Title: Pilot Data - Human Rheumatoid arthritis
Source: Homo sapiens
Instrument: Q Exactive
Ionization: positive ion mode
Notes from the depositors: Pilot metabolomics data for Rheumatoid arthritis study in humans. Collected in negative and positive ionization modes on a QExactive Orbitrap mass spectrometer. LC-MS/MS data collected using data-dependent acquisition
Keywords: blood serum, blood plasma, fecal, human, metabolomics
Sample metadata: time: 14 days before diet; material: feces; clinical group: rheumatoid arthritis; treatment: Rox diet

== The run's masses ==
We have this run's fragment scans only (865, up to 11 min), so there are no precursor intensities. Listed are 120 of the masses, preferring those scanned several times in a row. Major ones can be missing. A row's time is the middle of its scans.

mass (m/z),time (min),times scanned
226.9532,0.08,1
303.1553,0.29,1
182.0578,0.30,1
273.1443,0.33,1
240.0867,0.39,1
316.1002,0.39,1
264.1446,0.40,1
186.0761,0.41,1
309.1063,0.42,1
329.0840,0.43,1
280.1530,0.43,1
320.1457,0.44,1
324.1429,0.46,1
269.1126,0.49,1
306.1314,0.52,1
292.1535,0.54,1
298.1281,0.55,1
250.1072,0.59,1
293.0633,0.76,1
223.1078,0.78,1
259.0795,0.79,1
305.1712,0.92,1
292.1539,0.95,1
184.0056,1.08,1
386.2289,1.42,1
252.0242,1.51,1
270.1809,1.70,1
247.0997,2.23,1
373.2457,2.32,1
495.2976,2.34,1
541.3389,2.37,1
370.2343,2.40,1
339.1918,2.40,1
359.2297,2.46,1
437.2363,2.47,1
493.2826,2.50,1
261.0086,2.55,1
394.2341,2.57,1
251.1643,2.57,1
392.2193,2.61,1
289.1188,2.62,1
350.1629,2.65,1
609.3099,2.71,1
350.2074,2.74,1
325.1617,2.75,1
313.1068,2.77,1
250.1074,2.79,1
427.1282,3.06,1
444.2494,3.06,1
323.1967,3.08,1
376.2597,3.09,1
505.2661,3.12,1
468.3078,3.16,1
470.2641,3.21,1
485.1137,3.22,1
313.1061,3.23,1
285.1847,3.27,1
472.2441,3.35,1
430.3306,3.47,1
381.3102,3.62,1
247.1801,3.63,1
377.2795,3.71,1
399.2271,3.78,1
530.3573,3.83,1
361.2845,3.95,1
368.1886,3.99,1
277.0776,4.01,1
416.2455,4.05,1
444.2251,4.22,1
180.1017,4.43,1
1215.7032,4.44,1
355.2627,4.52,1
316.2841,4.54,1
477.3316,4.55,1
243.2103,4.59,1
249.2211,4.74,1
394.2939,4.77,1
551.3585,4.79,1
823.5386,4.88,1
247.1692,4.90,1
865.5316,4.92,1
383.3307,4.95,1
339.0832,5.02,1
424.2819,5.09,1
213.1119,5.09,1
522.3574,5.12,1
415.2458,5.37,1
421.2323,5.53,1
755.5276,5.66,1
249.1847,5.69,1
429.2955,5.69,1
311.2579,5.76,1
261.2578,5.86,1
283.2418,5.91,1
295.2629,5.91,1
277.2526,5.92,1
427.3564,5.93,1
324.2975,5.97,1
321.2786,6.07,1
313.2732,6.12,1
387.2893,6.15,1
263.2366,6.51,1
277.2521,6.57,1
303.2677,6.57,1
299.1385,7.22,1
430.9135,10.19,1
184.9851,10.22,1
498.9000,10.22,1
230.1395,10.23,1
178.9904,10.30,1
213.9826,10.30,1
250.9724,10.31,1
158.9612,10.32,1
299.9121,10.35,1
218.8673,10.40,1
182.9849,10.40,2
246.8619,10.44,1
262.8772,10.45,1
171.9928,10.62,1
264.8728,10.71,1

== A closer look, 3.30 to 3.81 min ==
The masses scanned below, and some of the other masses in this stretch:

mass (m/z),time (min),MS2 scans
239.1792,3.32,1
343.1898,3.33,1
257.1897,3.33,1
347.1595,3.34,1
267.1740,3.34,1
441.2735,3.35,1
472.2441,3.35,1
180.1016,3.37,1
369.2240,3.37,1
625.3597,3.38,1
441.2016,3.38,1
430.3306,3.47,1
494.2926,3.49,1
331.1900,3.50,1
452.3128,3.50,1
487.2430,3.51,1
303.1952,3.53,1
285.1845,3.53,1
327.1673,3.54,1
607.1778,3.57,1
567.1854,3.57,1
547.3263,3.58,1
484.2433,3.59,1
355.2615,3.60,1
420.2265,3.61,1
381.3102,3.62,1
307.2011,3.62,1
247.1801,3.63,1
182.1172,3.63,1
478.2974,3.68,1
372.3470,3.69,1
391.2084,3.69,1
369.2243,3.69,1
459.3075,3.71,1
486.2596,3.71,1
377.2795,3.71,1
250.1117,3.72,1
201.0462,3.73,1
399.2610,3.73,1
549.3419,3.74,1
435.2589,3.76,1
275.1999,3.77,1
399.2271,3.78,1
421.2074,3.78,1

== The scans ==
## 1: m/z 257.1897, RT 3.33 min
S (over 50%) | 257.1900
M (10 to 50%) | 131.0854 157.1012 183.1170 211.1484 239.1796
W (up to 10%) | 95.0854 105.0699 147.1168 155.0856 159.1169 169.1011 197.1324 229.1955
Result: Ion formula C18H25O+; adduct and structure open. (p = 1.00).
Peak assignments: 95.0854 C7H11+; 105.0699 C8H9+; 131.0854 C10H11+; 147.1168 C11H15+; 155.0856 C12H11+; 157.1012 C12H13+; 159.1169 C12H15+; 169.1011 C13H13+; 183.1170 C14H15+; 197.1324 C15H17+; 211.1484 C16H19+; 229.1955 C17H25+; 239.1796 C18H23+; 257.1900 precursor

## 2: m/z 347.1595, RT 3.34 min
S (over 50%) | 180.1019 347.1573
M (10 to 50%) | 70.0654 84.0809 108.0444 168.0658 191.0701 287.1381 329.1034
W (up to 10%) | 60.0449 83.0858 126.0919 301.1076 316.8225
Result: Precursor loses C2H4O2 to 287.1381. Tentative formulas, best first: C18H23N2O5+, score 0.73. If right, neutral C18H22N2O5, [M+H]+. Under C18H23N2O5+: fragments: 301.1076 C17H17O5+, 287.1381 C16H19N2O3+, 191.0701 C11H11O3+, 180.1019 C10H14NO2+, 168.0658 C8H10NO3+, 126.0919 C7H12NO+, 108.0444 C6H6NO+, 84.0809 C5H10N+, 83.0858 C6H11+, 70.0654 C4H8N+, 60.0449 C2H6NO+.

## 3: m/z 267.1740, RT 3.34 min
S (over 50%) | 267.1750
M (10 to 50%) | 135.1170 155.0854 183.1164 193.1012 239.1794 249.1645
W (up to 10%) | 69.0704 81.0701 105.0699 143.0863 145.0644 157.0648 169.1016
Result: Ion formula C19H23O+; adduct and structure open. (p = 0.98).
Peak assignments: 69.0704 C5H9+; 81.0701 C6H9+; 105.0699 C8H9+; 135.1170 C10H15+; 143.0863 C11H11+; 145.0644 C10H9O+; 155.0854 C12H11+; 157.0648 C11H9O+; 169.1016 C13H13+; 183.1164 C14H15+; 193.1012 C15H13+; 239.1794 C18H23+; 249.1645 C19H21+; 267.1750 precursor

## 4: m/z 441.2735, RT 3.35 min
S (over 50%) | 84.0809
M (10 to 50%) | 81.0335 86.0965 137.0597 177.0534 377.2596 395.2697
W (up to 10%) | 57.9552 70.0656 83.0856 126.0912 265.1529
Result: Tentative formulas, best first: C26H37N2O4+, score 0.65. If right, neutral C26H36N2O4, [M+H]+. Under C26H37N2O4+: assigned ions: 395.2697 C25H35N2O2+, 377.2596 C25H33N2O+, 137.0597 C8H9O2+, 126.0912 C7H12NO+, 86.0965 C5H12N+, 84.0809 C5H10N+, 83.0856 C6H11+, 81.0335 C5H5O+, 70.0656 C4H8N+.

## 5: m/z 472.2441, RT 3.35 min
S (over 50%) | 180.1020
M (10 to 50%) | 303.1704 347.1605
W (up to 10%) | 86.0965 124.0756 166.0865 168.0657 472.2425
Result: Tentative formulas, best first: C25H34N3O6+, score 0.58. If right, neutral C25H33N3O6, [M+H]+. Under C25H34N3O6+: fragments: 347.1605 C18H23N2O5+, 303.1704 C17H23N2O3+, 180.1020 C10H14NO2+, 168.0657 C8H10NO3+, 124.0756 C7H10NO+.

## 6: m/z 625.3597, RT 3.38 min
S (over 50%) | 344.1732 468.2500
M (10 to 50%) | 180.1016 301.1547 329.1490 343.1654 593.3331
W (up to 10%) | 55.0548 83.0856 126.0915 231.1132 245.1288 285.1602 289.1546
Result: Ion C34H49N4O7+, likely [M+H]+ of C34H48N4O7; structure open. (p = 0.97).
Peak assignments: 55.0548 C4H7+; 83.0856 C6H11+; 126.0915 C7H12NO+; 180.1016 C10H14NO2+; 231.1132 C13H15N2O2+; 245.1288 C14H17N2O2+; 285.1602 C17H21N2O2+; 289.1546 C16H21N2O3+; 301.1547 C17H21N2O3+; 329.1490 C18H21N2O4+; 343.1654 C19H23N2O4+; 344.1732 C19H24N2O4+•; 468.2500 C26H34N3O5+; 593.3331 C33H45N4O6+

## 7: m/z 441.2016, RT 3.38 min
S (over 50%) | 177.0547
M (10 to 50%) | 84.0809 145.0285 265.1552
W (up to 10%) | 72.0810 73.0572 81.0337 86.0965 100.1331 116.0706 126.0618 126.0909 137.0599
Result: Diferuloyl putrescine, COc1cc(C=CC(=O)NCCCCNC(=O)C=Cc2ccc(O)c(OC)c2)ccc1O; C24H28N2O6, [M+H]+. No standard was run. (p = 0.92).
Peak assignments: 81.0337 C5H5O+; 84.0809 C5H10N+; 86.0965 C5H12N+; 116.0706 C5H10NO2+; 126.0909 C7H12NO+; 137.0599 C8H9O2+; 145.0285 C9H5O2+; 177.0547 C10H9O3+ feruloyl acylium; 265.1552 C14H21N2O3+ (*NCCCCNC(=O)C=Cc1ccc(O)c(OC)c1)
Ranked candidates for C24H28N2O6 [M+H]+: Diferuloyl putrescine, COc1cc(C=CC(=O)NCCCCNC(=O)C=Cc2ccc(O)c(OC)c2)ccc1O (0.92); something else (0.08)

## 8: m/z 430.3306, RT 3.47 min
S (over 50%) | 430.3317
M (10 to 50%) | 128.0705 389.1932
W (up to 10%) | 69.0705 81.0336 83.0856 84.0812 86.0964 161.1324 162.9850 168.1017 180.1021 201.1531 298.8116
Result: Tentative composition C27H44NO3+. (p = 0.58).
Peak assignments: 69.0705 C5H9+; 81.0336 C5H5O+; 83.0856 C6H11+; 84.0812 C5H10N+; 86.0964 C5H12N+; 128.0705 C6H10NO2+; 161.1324 C12H17+; 168.1017 C9H14NO2+; 180.1021 C10H14NO2+; 430.3317 precursor

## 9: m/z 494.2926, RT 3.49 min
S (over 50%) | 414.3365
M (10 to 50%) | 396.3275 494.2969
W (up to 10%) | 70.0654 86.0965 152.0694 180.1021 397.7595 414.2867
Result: Tentative composition C27H44NO5S+. (p = 0.74).
Peak assignments: 70.0654 C4H8N+; 86.0965 C5H12N+; 180.1021 C10H14NO2+; 396.3275 C27H42NO+; 414.3365 C27H44NO2+; 494.2969 precursor

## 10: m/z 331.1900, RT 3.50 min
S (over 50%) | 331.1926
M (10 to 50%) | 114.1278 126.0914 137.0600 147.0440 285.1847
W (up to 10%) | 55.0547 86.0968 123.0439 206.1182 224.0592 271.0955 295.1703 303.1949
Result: Precursor loses CO to 303.1949, 2 H2O to 295.1703, CH2O2 to 285.1847. Small ions: 137.0600 C8H9O2+, 126.0914 C7H12NO+, 123.0439 C7H7O2+, 114.1278 C7H16N+, 86.0968 C5H12N+, 55.0547 C4H7+.

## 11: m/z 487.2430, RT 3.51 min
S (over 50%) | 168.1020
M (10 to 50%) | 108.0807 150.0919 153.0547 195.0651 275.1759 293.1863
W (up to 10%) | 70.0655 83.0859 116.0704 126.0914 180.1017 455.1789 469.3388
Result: Small ions: 153.0547 C8H9O3+, 150.0919 C9H12NO+, 108.0807 C7H10N+. Tentative formulas, best first: C26H35N2O7+, score 0.18.

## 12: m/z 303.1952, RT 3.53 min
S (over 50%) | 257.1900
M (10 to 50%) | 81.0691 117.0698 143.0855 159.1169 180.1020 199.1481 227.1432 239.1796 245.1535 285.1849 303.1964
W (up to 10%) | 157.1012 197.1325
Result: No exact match. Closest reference: parthenolide, C=C1C(=O)OC2C1CCC(C)=CCCC1(C)OC21 ([M+H]+ 249.1485), shifted by +54.0470 (+C4H6). (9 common, 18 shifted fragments) That gives C19H26O3 ([M+H]+). The link is tentative.
Peak assignments: 81.0691 C6H9+; 117.0698 C9H9+; 143.0855 C11H11+; 157.1012 C12H13+; 159.1169 C12H15+; 197.1325 C15H17+; 199.1481 C15H19+; 227.1432 C16H19O+; 239.1796 C18H23+; 245.1535 C16H21O2+; 257.1900 C18H25O+; 285.1849 C19H25O2+; 303.1964 precursor

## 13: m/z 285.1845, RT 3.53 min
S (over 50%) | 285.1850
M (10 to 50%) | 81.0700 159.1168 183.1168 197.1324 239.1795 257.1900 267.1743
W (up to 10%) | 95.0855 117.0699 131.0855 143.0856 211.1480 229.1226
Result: Appears at about the same time as scan 12, and together they fit one molecule, C19H26O3, as [M+H]+ there and [M+H-H2O]+ here. That would make the ion C19H25O2+.
Peak assignments: 81.0700 C6H9+; 95.0855 C7H11+; 117.0699 C9H9+; 131.0855 C10H11+; 143.0856 C11H11+; 159.1168 C12H15+; 183.1168 C14H15+; 197.1324 C15H17+; 211.1480 C16H19+; 229.1226 C15H17O2+; 239.1795 C18H23+; 257.1900 C18H25O+; 267.1743 C19H23O+; 285.1850 precursor

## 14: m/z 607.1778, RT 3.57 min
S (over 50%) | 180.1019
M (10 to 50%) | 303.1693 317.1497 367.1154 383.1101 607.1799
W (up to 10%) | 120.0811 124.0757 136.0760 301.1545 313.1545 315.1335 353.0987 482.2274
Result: Small ions: 136.0760 C8H10NO+, 124.0757 C7H10NO+, 120.0811 C8H10N+.

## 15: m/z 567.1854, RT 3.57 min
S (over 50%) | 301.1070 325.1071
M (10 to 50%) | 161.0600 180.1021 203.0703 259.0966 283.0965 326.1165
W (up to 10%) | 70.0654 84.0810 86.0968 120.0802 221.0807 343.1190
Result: Tentative composition C30H31O11+. (p = 0.65).
Peak assignments: 161.0600 C10H9O2+; 203.0703 C12H11O3+; 221.0807 C12H13O4+; 259.0966 C15H15O4+; 283.0965 C17H15O4+; 301.1070 C17H17O5+; 325.1071 C19H17O5+; 343.1190 C19H19O6+

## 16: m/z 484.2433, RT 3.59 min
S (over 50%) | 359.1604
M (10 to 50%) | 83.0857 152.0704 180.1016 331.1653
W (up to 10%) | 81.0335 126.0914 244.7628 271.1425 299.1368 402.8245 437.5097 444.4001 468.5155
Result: Tentative composition C26H34N3O6+. (p = 0.74).
Peak assignments: 81.0335 C5H5O+; 83.0857 C6H11+; 126.0914 C7H12NO+; 152.0704 C8H10NO2+; 180.1016 C10H14NO2+; 331.1653 C18H23N2O4+; 359.1604 C19H23N2O5+

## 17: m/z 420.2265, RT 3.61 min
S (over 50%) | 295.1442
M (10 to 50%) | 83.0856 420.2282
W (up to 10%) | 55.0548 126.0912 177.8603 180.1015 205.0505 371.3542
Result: Tentative composition C25H30N3O3+. (p = 0.71).
Peak assignments: 55.0548 C4H7+; 83.0856 C6H11+; 126.0912 C7H12NO+; 180.1015 C10H14NO2+; 295.1442 C18H19N2O2+; 420.2282 precursor

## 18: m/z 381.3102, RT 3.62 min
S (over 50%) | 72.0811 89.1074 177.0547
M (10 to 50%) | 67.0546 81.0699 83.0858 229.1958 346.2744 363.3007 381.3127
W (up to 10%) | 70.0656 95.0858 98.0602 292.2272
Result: Ion C22H41N2O3+, likely [M+H]+ of C22H40N2O3; structure open. (p = 0.78).
Peak assignments: 67.0546 C5H7+; 70.0656 C4H8N+; 72.0811 C4H10N+; 81.0699 C6H9+; 83.0858 C6H11+; 89.1074 C4H13N2+; 95.0858 C7H11+; 98.0602 C5H8NO+; 177.0547 C10H9O3+; 292.2272 C18H30NO2+; 346.2744 C22H36NO2+; 363.3007 C22H39N2O2+; 381.3127 precursor
Ranked candidates for C22H40N2O3 [M+H]+: CCCCCC(O)C=CC1CCC(=O)C1CCCCC(=O)NCCCCN (in silico) (0.11); something else (0.89)

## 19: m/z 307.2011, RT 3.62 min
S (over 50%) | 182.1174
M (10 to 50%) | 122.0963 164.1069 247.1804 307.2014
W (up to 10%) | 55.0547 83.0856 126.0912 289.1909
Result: Tentative composition C17H27N2O3+. (p = 0.51).
Peak assignments: 83.0856 C6H11+; 122.0963 C8H12N+; 126.0912 C7H12NO+; 164.1069 C10H14NO+; 182.1174 C10H16NO2+; 247.1804 C15H23N2O+; 307.2014 precursor

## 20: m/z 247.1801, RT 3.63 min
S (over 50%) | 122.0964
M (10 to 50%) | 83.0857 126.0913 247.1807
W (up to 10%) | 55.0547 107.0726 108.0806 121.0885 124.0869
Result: Ion formula C15H23N2O+; adduct and structure open. (p = 0.98).
Peak assignments: 55.0547 C4H7+; 83.0857 C6H11+; 122.0964 C8H12N+; 126.0913 C7H12NO+; 247.1807 precursor

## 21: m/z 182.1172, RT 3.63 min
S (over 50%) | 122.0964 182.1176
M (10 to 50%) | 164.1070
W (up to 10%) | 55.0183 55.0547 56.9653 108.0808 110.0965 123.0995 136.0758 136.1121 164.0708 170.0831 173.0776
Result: Ion formula C10H16NO2+; adduct and structure open. (p = 1.00).
Peak assignments: 122.0964 C8H12N+; 164.1070 C10H14NO+; 182.1176 precursor

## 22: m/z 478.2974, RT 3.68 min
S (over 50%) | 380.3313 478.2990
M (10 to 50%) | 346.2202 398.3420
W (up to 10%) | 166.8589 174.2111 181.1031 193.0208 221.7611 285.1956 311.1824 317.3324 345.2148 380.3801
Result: Precursor loses SO3 to 398.3420. Tentative formulas, best first: C27H44NO4S+, score 0.12.

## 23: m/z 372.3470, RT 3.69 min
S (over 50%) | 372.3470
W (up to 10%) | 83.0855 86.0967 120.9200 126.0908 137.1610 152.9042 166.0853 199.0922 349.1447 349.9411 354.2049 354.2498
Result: Tentative composition C22H46NO3+.

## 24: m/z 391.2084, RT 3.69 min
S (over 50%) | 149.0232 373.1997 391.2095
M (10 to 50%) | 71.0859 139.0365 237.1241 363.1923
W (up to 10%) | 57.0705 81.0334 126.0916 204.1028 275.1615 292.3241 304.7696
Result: Ion C20H32NaO6+, likely [M+Na]+ of C20H32O6; structure open. (p = 0.92).
Peak assignments: 57.0705 C4H9+; 71.0859 C5H11+; 81.0334 C5H5O+; 139.0365 C5H8NaO3+; 149.0232 C8H5O3+; 275.1615 C15H24NaO3+; 373.1997 C20H30NaO5+; 391.2095 precursor

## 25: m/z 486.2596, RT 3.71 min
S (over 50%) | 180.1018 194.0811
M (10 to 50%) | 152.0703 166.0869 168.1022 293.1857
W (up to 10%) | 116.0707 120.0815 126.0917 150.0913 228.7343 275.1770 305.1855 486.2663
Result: Ion C26H36N3O6+, likely [M+H]+ of C26H35N3O6; structure open. (p = 0.81).
Peak assignments: 126.0917 C7H12NO+; 150.0913 C9H12NO+; 152.0703 C8H10NO2+; 166.0869 C9H12NO2+; 168.1022 C9H14NO2+; 180.1018 C10H14NO2+; 194.0811 C10H12NO3+; 293.1857 C16H25N2O3+; 305.1855 C17H25N2O3+
Ranked candidates for C26H35N3O6 [M+H]+: CCC1C(=O)NC(Cc2[nH]c(Cc3[nH]c(C=O)c(C)c3CCC(=O)O)c(CCC(=O)O)c2C)C1C (in silico) (0.12); something else (0.88)

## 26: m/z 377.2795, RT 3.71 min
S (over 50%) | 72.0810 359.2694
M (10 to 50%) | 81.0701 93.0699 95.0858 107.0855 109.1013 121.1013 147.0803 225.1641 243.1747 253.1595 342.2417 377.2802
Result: Ion C22H37N2O3+, likely [M+H]+ of C22H36N2O3; structure open. (p = 0.94).
Peak assignments: 72.0810 C4H10N+; 81.0701 C6H9+; 93.0699 C7H9+; 95.0858 C7H11+; 107.0855 C8H11+; 109.1013 C8H13+; 121.1013 C9H13+; 147.0803 C10H11O+; 243.1747 C17H23O+; 342.2417 C22H32NO2+; 359.2694 C22H35N2O2+; 377.2802 precursor

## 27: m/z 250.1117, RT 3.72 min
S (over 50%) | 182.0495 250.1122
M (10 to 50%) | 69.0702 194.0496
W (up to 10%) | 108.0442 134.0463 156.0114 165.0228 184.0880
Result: Tentatively N-(3-methylbut-2-enyl)-2-methylsulfanyl-7H-purin-6-amine, CSc1nc(NCC=C(C)C)c2[nH]cnc2n1 (C11H15N5S, [M+H]+). (p = 0.62).
Peak assignments: 69.0702 C5H9+; 182.0495 C6H8N5S+; 194.0496 C7H8N5S+; 250.1122 precursor
Ranked candidates for C11H15N5S [M+H]+: N-(3-methylbut-2-enyl)-2-methylsulfanyl-7H-purin-6-amine, CSc1nc(NCC=C(C)C)c2[nH]cnc2n1 (0.62); something else (0.38)

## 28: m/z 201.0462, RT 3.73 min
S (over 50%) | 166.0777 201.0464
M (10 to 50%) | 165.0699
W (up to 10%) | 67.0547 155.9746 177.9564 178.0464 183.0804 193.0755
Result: Tentatively 4-Chlorobenzhydrol, OC(c1ccccc1)c1ccc(Cl)cc1 (C13H11ClO, [M+H-H2O]+). (p = 0.56).
Peak assignments: 165.0699 C13H9+; 166.0777 C13H10+•; 201.0464 precursor
Ranked candidates for C13H11ClO [M+H-H2O]+: 4-Chlorobenzhydrol, OC(c1ccccc1)c1ccc(Cl)cc1 (0.56); something else (0.44)

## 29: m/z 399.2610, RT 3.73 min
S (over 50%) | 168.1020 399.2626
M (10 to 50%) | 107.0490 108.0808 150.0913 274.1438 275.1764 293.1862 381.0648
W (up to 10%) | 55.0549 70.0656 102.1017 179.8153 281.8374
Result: Appears at about the same time as scan 26, and the two masses fit one molecule, C22H36N2O3, as [M+H]+ there and [M+Na]+ here. So this ion is probably C22H36N2NaO3+.
Peak assignments: 55.0549 C4H7+; 70.0656 C4H8N+; 107.0490 C7H7O+; 108.0808 C7H10N+; 150.0913 C9H12NO+; 168.1020 C9H14NO2+; 274.1438 C16H20NO3+; 293.1862 C16H25N2O3+; 399.2626 precursor

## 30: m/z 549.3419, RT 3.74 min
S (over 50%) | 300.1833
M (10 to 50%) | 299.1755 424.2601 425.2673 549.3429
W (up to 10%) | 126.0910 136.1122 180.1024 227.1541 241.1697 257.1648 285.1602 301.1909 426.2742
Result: Ion C32H45N4O4+, likely [M+H]+ of C32H44N4O4; structure open. This scan alone may not settle the call. (p = 0.83).
Peak assignments: 299.1755 C18H23N2O2+; 300.1833 C18H24N2O2+•; 301.1909 C18H25N2O2+; 424.2601 C25H34N3O3+; 549.3429 precursor

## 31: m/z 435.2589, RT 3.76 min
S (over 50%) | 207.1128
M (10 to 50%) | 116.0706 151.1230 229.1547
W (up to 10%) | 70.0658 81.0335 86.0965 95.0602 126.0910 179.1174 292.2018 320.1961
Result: Small ions: 151.1230 C9H15N2+, 116.0706 C5H10NO2+, 86.0965 C5H12N+. Tentative formulas, best first: C22H35N4O5+, score 0.11.

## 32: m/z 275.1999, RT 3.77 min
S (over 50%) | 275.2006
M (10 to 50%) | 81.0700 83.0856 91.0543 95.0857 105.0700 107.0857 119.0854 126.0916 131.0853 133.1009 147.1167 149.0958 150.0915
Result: Small ions: 149.0958 C10H13O+, 147.1167 C11H15+, 133.1009 C10H13+, 131.0853 C10H11+, 119.0854 C9H11+, 107.0857 C8H11+, 105.0700 C8H9+, 95.0857 C7H11+, 91.0543 C7H7+, 83.0856 C6H11+, 81.0700 C6H9+.

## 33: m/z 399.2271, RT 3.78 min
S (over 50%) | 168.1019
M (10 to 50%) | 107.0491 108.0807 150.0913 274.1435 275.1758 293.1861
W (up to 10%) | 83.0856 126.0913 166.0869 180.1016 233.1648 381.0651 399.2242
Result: Ion C23H31N2O4+, likely [M+H]+ of C23H30N2O4; structure open. (p = 0.85).
Peak assignments: 107.0491 C7H7O+; 108.0807 C7H10N+; 126.0913 C7H12NO+; 150.0913 C9H12NO+; 168.1019 C9H14NO2+; 274.1435 C16H20NO3+; 275.1758 C16H23N2O2+; 293.1861 C16H25N2O3+; 399.2242 precursor

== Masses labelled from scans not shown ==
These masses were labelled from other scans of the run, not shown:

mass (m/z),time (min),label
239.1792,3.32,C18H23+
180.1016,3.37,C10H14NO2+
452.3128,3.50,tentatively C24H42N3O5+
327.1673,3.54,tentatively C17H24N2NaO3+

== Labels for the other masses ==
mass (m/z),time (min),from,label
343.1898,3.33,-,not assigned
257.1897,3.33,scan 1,C18H25O+
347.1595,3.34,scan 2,not assigned
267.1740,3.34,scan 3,C19H23O+
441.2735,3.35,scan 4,not assigned
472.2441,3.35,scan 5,not assigned
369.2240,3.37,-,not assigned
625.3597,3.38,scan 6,probably C34H48N4O7 [M+H]+
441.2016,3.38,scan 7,"Diferuloyl putrescine, C24H28N2O6 [M+H]+"
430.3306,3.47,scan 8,tentatively C27H44NO3+
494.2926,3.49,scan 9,tentatively C27H44NO5S+
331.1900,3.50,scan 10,not assigned
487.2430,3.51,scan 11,not assigned
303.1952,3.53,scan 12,probably C19H26O3 [M+H]+
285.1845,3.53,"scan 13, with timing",probably [M+H-H2O]+ of the molecule that gives 303.1952 (C19H26O3)
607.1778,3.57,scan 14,not assigned
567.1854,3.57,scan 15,tentatively C30H31O11+
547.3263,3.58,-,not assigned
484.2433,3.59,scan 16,tentatively C26H34N3O6+
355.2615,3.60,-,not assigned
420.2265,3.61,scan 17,tentatively C25H30N3O3+
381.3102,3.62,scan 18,probably C22H40N2O3 [M+H]+
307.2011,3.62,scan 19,tentatively C17H27N2O3+
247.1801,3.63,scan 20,C15H23N2O+
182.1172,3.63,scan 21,C10H16NO2+
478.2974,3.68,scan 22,not assigned
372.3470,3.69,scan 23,tentatively C22H46NO3+
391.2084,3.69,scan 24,probably C20H32O6 [M+Na]+
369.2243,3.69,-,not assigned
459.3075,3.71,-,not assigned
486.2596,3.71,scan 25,probably C26H35N3O6 [M+H]+
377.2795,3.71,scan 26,probably C22H36N2O3 [M+H]+
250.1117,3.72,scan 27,"tentatively N-(3-methylbut-2-enyl)-2-methylsulfanyl-7H-purin-6-amine, C11H15N5S [M+H]+"
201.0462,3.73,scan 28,"tentatively 4-Chlorobenzhydrol, C13H11ClO [M+H-H2O]+"
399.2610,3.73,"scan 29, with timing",probably [M+Na]+ of the molecule that gives 377.2795 (C22H36N2O3)
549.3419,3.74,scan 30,probably C32H44N4O4 [M+H]+
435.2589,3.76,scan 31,not assigned
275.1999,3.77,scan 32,not assigned
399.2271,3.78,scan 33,probably C23H30N2O4 [M+H]+
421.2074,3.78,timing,probably [M+Na]+ of the molecule that gives 399.2271 (C23H30N2O4)

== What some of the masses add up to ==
- At 3.53 min, 2 masses probably come from one molecule, C19H26O3: 303.1952 [M+H]+ and 285.1845 [M+H-H2O]+.
- At 3.71 min, 2 masses probably come from one molecule, C22H36N2O3: 377.2795 [M+H]+ and 399.2610 [M+Na]+.
- At 3.78 min, 2 masses probably come from one molecule, C23H30N2O4: 399.2271 [M+H]+ and 421.2074 [M+Na]+.